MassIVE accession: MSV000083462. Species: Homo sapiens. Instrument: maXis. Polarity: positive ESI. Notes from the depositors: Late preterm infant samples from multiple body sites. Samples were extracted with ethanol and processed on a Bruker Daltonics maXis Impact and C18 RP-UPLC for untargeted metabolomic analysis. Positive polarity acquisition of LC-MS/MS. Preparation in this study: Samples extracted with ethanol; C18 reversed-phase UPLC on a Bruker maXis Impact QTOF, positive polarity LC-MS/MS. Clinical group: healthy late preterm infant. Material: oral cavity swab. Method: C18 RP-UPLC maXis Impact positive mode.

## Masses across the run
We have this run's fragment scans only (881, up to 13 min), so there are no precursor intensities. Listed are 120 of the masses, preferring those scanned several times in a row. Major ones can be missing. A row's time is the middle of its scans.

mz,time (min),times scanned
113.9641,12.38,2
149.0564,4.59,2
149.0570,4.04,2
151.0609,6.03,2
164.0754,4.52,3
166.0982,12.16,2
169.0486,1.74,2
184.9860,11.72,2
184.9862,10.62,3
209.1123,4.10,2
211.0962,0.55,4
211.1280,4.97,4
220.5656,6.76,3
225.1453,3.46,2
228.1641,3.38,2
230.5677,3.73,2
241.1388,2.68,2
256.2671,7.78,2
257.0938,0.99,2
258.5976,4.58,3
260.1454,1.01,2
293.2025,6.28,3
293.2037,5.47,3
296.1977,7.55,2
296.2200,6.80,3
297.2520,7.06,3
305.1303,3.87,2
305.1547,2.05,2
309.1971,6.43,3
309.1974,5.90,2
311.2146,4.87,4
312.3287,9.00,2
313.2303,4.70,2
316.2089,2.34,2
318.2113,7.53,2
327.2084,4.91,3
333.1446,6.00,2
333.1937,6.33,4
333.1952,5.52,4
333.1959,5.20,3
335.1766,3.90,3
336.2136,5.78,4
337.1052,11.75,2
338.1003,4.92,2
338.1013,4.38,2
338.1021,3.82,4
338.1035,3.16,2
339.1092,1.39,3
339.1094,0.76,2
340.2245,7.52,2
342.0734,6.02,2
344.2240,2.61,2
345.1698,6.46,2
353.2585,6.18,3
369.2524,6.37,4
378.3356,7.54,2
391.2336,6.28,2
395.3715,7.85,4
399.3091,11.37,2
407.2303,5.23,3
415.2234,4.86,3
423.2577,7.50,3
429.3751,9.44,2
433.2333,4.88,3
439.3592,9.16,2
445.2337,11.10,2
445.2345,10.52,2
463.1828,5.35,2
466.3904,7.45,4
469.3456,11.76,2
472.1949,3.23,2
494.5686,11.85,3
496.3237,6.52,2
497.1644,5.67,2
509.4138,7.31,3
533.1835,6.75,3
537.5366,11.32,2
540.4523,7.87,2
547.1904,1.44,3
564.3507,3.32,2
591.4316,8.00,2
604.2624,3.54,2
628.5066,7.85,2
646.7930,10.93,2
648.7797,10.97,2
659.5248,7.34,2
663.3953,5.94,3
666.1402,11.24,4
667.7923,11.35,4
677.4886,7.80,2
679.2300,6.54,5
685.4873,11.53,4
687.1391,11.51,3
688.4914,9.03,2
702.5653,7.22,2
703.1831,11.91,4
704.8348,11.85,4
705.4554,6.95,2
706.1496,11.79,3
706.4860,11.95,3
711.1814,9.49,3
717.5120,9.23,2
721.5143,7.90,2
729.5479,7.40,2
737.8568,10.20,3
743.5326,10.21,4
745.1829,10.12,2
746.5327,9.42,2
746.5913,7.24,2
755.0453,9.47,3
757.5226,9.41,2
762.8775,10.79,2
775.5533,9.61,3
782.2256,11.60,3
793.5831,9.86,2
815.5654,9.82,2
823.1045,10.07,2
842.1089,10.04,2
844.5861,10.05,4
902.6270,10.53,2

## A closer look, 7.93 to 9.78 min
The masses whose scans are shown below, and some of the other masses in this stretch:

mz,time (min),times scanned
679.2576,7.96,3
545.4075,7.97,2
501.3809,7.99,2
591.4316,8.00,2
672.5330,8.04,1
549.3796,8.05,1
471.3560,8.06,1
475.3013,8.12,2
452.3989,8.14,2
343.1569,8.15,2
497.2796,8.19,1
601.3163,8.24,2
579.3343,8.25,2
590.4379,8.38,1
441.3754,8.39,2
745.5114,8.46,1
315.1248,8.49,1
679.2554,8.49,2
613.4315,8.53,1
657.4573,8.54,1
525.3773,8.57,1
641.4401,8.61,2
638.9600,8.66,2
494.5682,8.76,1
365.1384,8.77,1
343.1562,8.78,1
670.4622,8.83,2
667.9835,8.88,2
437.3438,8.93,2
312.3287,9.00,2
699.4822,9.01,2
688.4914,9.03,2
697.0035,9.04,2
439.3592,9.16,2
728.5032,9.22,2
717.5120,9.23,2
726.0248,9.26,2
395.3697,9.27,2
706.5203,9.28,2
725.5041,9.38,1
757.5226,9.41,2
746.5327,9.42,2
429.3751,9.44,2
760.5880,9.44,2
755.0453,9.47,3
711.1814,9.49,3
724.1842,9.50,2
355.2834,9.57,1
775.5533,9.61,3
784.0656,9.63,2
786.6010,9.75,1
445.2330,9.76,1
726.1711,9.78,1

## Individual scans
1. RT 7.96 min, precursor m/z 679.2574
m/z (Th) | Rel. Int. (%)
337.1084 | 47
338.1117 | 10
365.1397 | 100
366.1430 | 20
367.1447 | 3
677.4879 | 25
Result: Tentative formulas, best first: C31H44NaO15+ 0.12. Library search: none.

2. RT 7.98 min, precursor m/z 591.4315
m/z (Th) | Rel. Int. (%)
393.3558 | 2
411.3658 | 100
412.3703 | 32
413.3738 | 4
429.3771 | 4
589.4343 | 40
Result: Best ion formula, uncertain: C35H59O7+. A better scan would help confirm this. (p = 0.68).
Chance of each structure for C35H58O7 [M+H]+:
  CCC(CCC(C)C1CCC2C3C(=O)C=C4CC(OC5OC(CO)C(O)C(O)C5O)CCC4(C)C3CCC12C)C(C)C, p=18%
  not listed, p=82%
Annotated peaks:
  411.3658 = C29H47O+
  429.3771 = C29H49O2+

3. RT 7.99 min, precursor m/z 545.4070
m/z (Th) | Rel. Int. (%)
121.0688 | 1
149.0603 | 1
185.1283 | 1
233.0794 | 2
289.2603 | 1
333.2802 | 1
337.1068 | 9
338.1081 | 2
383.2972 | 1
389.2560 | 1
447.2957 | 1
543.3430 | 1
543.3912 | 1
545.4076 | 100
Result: Best ion formula, uncertain: C28H58NaO8+. This ion alone may not settle the call.

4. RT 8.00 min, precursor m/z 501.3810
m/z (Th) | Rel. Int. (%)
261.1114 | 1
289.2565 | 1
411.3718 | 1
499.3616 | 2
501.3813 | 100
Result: Best ion formula, uncertain: C26H54NaO7+. This ion alone may not settle the call.

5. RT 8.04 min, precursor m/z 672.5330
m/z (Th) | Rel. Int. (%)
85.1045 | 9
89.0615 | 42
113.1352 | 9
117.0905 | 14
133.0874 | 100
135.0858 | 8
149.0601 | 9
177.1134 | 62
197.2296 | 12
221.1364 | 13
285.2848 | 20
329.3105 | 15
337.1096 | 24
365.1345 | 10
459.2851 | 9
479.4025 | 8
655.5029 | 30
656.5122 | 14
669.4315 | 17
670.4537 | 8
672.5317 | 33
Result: Likely formula C34H70O11 ([M+NH4]+, ion C34H74NO11+). A better scan would help confirm this. (p = 0.81).
Chance of each structure for C34H70O11 [M+NH4]+:
  CCCCCCCCCCCCCCOCCOCCOCCOCCOCCOCCOCCOCCOCCOCCO, p=40%
  not listed, p=60%
Annotated peaks:
  89.0615 = C4H9O2+
  117.0905 = C6H13O2+
  133.0874 = C6H13O3+
  149.0601 = C9H9O2+
  177.1134 = C8H17O4+
  221.1364 = C10H21O5+
  459.2851 = C20H43O11+
  655.5029 = C34H71O11+
  672.5317 = precursor

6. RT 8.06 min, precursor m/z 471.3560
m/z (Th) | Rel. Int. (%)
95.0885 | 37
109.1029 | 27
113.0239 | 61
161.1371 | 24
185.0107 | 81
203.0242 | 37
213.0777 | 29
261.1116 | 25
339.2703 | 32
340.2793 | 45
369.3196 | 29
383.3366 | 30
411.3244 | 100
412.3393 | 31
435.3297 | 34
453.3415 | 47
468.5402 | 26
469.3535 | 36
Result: Best ion formula, uncertain: C29H47N2O3+. A better scan would help confirm this.

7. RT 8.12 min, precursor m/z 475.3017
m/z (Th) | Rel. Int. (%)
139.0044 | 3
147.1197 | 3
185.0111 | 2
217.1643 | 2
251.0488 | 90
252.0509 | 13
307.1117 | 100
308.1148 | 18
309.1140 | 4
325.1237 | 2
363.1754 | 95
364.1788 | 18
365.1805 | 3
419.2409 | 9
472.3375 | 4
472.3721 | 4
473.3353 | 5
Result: Likely formula C28H43O4P ([M+H]+, ion C28H44O4P+). (p = 0.90).
Annotated peaks:
  307.1117 = C16H20O4P+
  363.1754 = C20H28O4P+

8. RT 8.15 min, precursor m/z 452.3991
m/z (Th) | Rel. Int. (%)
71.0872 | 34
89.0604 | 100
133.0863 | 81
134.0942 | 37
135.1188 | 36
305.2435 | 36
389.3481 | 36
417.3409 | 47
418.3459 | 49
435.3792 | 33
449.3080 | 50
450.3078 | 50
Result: Best ion formula, uncertain: C24H54NO6+. A better scan would help confirm this. (p = 0.83).
Annotated peaks:
  71.0872 = C5H11+
  135.1188 = C10H15+

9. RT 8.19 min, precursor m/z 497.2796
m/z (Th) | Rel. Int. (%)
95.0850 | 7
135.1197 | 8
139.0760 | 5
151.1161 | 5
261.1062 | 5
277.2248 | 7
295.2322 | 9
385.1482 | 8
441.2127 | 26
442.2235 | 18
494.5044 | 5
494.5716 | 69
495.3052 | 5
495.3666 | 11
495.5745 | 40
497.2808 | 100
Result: Comes out with scan 7, and the two masses fit one molecule, C28H43O4P, as [M+H]+ there and [M+Na]+ here. From this scan alone: Best ion formula, uncertain: C24H41N4O5S+. A better scan would help confirm this.

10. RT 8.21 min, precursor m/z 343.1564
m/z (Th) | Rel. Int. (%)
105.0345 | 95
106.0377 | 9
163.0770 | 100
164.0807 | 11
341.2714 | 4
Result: [M+H]+ of C20H22O5; best candidate, uncertain: Di(propylene glycol) dibenzoate, CC(COCC(C)OC(=O)c1ccccc1)OC(=O)c1ccccc1. (p = 0.61). Class: Benzene and substituted derivatives.
Chance of each structure for C20H22O5 [M+H]+:
  Di(propylene glycol) dibenzoate, CC(COCC(C)OC(=O)c1ccccc1)OC(=O)c1ccccc1, p=61%
  2-(2-benzoyloxypropoxy)propyl benzoate, CC(COC(=O)c1ccccc1)OCC(C)OC(=O)c1ccccc1, p=11%
  3-(3-benzoyloxypropoxy)propyl benzoate, O=C(OCCCOCCCOC(=O)c1ccccc1)c1ccccc1, p=10%
  2-(1-benzoyloxypropan-2-yloxy)propyl benzoate, CC(COC(=O)c1ccccc1)OC(C)COC(=O)c1ccccc1, p=9%
  not listed, p=9%
Annotated peaks:
  105.0345 = C7H5O+
  163.0770 = C10H11O2+

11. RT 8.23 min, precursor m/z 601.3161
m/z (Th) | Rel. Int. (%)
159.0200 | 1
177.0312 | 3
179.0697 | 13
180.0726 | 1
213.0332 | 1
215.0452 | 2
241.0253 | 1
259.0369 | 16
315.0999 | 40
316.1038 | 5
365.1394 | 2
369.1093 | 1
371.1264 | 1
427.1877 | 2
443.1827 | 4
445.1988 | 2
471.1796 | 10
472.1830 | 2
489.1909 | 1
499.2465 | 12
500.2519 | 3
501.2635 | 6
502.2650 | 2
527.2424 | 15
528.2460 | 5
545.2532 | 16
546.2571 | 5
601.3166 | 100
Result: Likely formula C28H51O10P ([M+Na]+, ion C28H51NaO10P+). A better scan would help confirm this. (p = 0.78).
Annotated peaks:
  427.1877 = C19H33NaO7P+
  443.1827 = C19H33NaO8P+
  471.1796 = C20H33NaO9P+
  527.2424 = C24H41NaO9P+
  545.2532 = C24H43NaO10P+
  601.3166 = precursor

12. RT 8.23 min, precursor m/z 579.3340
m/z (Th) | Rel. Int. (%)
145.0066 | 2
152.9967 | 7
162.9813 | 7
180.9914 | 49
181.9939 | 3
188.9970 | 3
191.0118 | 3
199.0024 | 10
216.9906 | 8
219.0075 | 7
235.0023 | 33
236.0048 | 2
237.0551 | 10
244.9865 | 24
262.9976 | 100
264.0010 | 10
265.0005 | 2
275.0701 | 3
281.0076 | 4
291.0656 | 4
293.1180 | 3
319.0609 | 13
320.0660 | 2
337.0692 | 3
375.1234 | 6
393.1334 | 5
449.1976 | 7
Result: Comes out with scan 11, and together they fit one molecule, C28H51O10P, as [M+Na]+ there and [M+H]+ here. That would make the ion C28H52O10P+.

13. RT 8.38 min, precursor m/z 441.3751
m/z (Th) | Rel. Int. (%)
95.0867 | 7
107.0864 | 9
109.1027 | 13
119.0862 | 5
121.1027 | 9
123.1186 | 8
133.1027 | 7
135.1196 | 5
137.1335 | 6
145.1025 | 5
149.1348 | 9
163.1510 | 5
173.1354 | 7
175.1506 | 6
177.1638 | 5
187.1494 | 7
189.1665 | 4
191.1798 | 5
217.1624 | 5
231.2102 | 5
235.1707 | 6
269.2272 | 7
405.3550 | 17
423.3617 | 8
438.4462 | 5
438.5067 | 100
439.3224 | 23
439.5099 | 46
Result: The ion is C30H49O2+. A better scan would help confirm this. Much of the strong signal is not assigned to this ion.

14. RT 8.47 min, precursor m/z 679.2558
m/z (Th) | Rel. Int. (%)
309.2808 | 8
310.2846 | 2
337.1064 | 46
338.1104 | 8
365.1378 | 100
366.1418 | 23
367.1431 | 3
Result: Tentative formulas, best first: C33H43O15+ 0.20; C40H39O10+ 0.12; C31H44NaO15+ 0.09. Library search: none.

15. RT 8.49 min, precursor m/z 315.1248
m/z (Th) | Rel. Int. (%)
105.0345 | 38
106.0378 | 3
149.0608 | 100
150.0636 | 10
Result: [M+H]+ of C18H18O5; probably Diethylene glycol dibenzoate, O=C(OCCOCCOC(=O)c1ccccc1)c1ccccc1 or a near isomer. (p = 0.89).
Chance of each structure for C18H18O5 [M+H]+:
  Diethylene glycol dibenzoate, O=C(OCCOCCOC(=O)c1ccccc1)c1ccccc1, p=45%
  not listed, p=55%
Annotated peaks:
  105.0345 = C7H5O+
  149.0608 = C9H9O2+

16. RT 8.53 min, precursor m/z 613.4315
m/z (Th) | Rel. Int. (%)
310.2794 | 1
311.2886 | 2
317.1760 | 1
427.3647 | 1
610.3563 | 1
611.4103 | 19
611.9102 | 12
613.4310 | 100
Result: Best ion formula, uncertain: C32H62NaO9+. This ion alone may not settle the call.

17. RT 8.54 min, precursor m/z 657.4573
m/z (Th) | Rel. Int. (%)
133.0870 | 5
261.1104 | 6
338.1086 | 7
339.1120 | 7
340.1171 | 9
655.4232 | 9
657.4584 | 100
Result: The ion is C34H66NaO10+. A better scan would help confirm this.

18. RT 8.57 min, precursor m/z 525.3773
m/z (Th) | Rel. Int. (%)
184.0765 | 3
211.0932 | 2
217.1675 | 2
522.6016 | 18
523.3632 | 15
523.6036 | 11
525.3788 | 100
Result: Best ion formula, uncertain: C28H54NaO7+. A better scan would help confirm this.

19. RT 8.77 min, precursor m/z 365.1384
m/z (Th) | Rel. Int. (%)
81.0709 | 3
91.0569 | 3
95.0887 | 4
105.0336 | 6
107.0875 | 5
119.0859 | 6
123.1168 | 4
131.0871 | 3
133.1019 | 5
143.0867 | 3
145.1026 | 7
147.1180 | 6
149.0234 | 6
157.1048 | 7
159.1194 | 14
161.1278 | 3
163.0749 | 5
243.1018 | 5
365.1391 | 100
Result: Best ion formula, uncertain: C20H22NaO5+. A better scan would help confirm this. (p = 0.79).
Annotated peaks:
  81.0709 = C6H9+
  105.0336 = C7H5O+
  107.0875 = C8H11+
  119.0859 = C9H11+
  123.1168 = C9H15+
  131.0871 = C10H11+
  133.1019 = C10H13+
  143.0867 = C11H11+
  145.1026 = C11H13+
  147.1180 = C11H15+
  149.0234 = C8H5O3+
  365.1391 = precursor

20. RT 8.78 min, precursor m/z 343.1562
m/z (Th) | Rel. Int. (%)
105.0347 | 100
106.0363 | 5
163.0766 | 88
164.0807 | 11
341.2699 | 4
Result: [M+H]+ of C20H22O5; best candidate, uncertain: Di(propylene glycol) dibenzoate, CC(COCC(C)OC(=O)c1ccccc1)OC(=O)c1ccccc1. (p = 0.61).
Chance of each structure for C20H22O5 [M+H]+:
  Di(propylene glycol) dibenzoate, CC(COCC(C)OC(=O)c1ccccc1)OC(=O)c1ccccc1, p=61%
  2-(2-benzoyloxypropoxy)propyl benzoate, CC(COC(=O)c1ccccc1)OCC(C)OC(=O)c1ccccc1, p=11%
  3-(3-benzoyloxypropoxy)propyl benzoate, O=C(OCCCOCCCOC(=O)c1ccccc1)c1ccccc1, p=10%
  2-(1-benzoyloxypropan-2-yloxy)propyl benzoate, CC(COC(=O)c1ccccc1)OC(C)COC(=O)c1ccccc1, p=9%
  not listed, p=9%
Annotated peaks:
  105.0347 = C7H5O+
  163.0766 = C10H11O2+

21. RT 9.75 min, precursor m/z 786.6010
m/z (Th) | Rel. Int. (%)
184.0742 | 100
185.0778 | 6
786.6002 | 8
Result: The ion is C44H85NO8P+. (p = 1.00) Class: Glycerophospholipids.

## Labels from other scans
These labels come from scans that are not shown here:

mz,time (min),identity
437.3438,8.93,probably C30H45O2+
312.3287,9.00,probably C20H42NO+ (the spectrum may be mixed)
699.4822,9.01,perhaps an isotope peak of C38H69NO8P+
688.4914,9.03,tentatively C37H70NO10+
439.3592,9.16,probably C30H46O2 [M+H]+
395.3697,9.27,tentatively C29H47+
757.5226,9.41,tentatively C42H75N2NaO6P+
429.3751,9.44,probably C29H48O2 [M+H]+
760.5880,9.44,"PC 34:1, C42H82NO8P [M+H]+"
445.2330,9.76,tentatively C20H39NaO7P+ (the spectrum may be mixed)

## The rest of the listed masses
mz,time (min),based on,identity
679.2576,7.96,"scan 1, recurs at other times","not assigned (perhaps background, or a peak's tail)"
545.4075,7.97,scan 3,tentatively C28H58NaO8+
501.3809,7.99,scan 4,tentatively C26H54NaO7+
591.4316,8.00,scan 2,tentatively C35H59O7+
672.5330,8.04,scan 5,"probably C34H70O11 [M+NH4]+, in a PEG-type series, so probably a contaminant"
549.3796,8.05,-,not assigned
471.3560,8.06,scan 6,tentatively C29H47N2O3+
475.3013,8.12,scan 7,probably C28H43O4P [M+H]+
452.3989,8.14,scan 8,"tentatively C24H54NO6+, in a PEG-type series, so probably a contaminant"
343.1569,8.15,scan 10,"tentatively Di(propylene glycol) dibenzoate, C20H22O5 [M+H]+, usually a lab contaminant"
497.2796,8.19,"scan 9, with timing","tentatively C24H41N4O5S+, though it may just be [M+Na]+ of the molecule that gives 475.3013 (C28H43O4P)"
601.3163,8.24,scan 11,probably C28H51O10P [M+Na]+
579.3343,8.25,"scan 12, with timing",probably [M+H]+ of the molecule that gives 601.3163 (C28H51O10P)
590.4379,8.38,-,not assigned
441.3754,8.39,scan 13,probably C30H49O2+ (the spectrum may be mixed)
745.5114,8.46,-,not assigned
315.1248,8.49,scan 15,"likely Diethylene glycol dibenzoate or an isomer, C18H18O5 [M+H]+, usually a lab contaminant"
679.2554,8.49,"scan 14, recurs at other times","not assigned (perhaps background, or a peak's tail)"
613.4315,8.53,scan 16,tentatively C32H62NaO9+
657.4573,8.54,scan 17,probably C34H66NaO10+
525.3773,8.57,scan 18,tentatively C28H54NaO7+
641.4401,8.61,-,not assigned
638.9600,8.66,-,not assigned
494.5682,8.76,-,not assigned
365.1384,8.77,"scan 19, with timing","probably [M+Na]+ of the molecule that gives 343.1562 (tentatively Di(propylene glycol) dibenzoate), usually a lab contaminant"
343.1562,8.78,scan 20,"tentatively Di(propylene glycol) dibenzoate, C20H22O5 [M+H]+, usually a lab contaminant"
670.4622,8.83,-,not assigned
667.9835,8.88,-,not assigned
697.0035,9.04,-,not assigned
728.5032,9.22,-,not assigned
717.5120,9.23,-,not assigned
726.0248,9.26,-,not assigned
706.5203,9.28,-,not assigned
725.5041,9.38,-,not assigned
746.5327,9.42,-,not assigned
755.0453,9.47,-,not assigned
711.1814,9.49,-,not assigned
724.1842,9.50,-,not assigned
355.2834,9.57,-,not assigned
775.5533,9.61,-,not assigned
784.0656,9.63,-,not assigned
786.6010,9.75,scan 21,C44H85NO8P+
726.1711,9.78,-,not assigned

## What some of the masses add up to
- At 8.24 min, 2 masses probably come from one molecule, C28H51O10P: 601.3163 [M+Na]+ and 579.3343 [M+H]+.
- At 8.78 min, 2 masses probably come from one molecule, tentatively Di(propylene glycol) dibenzoate (C20H22O5), usually a lab contaminant: 343.1562 [M+H]+ and 365.1384 [M+Na]+.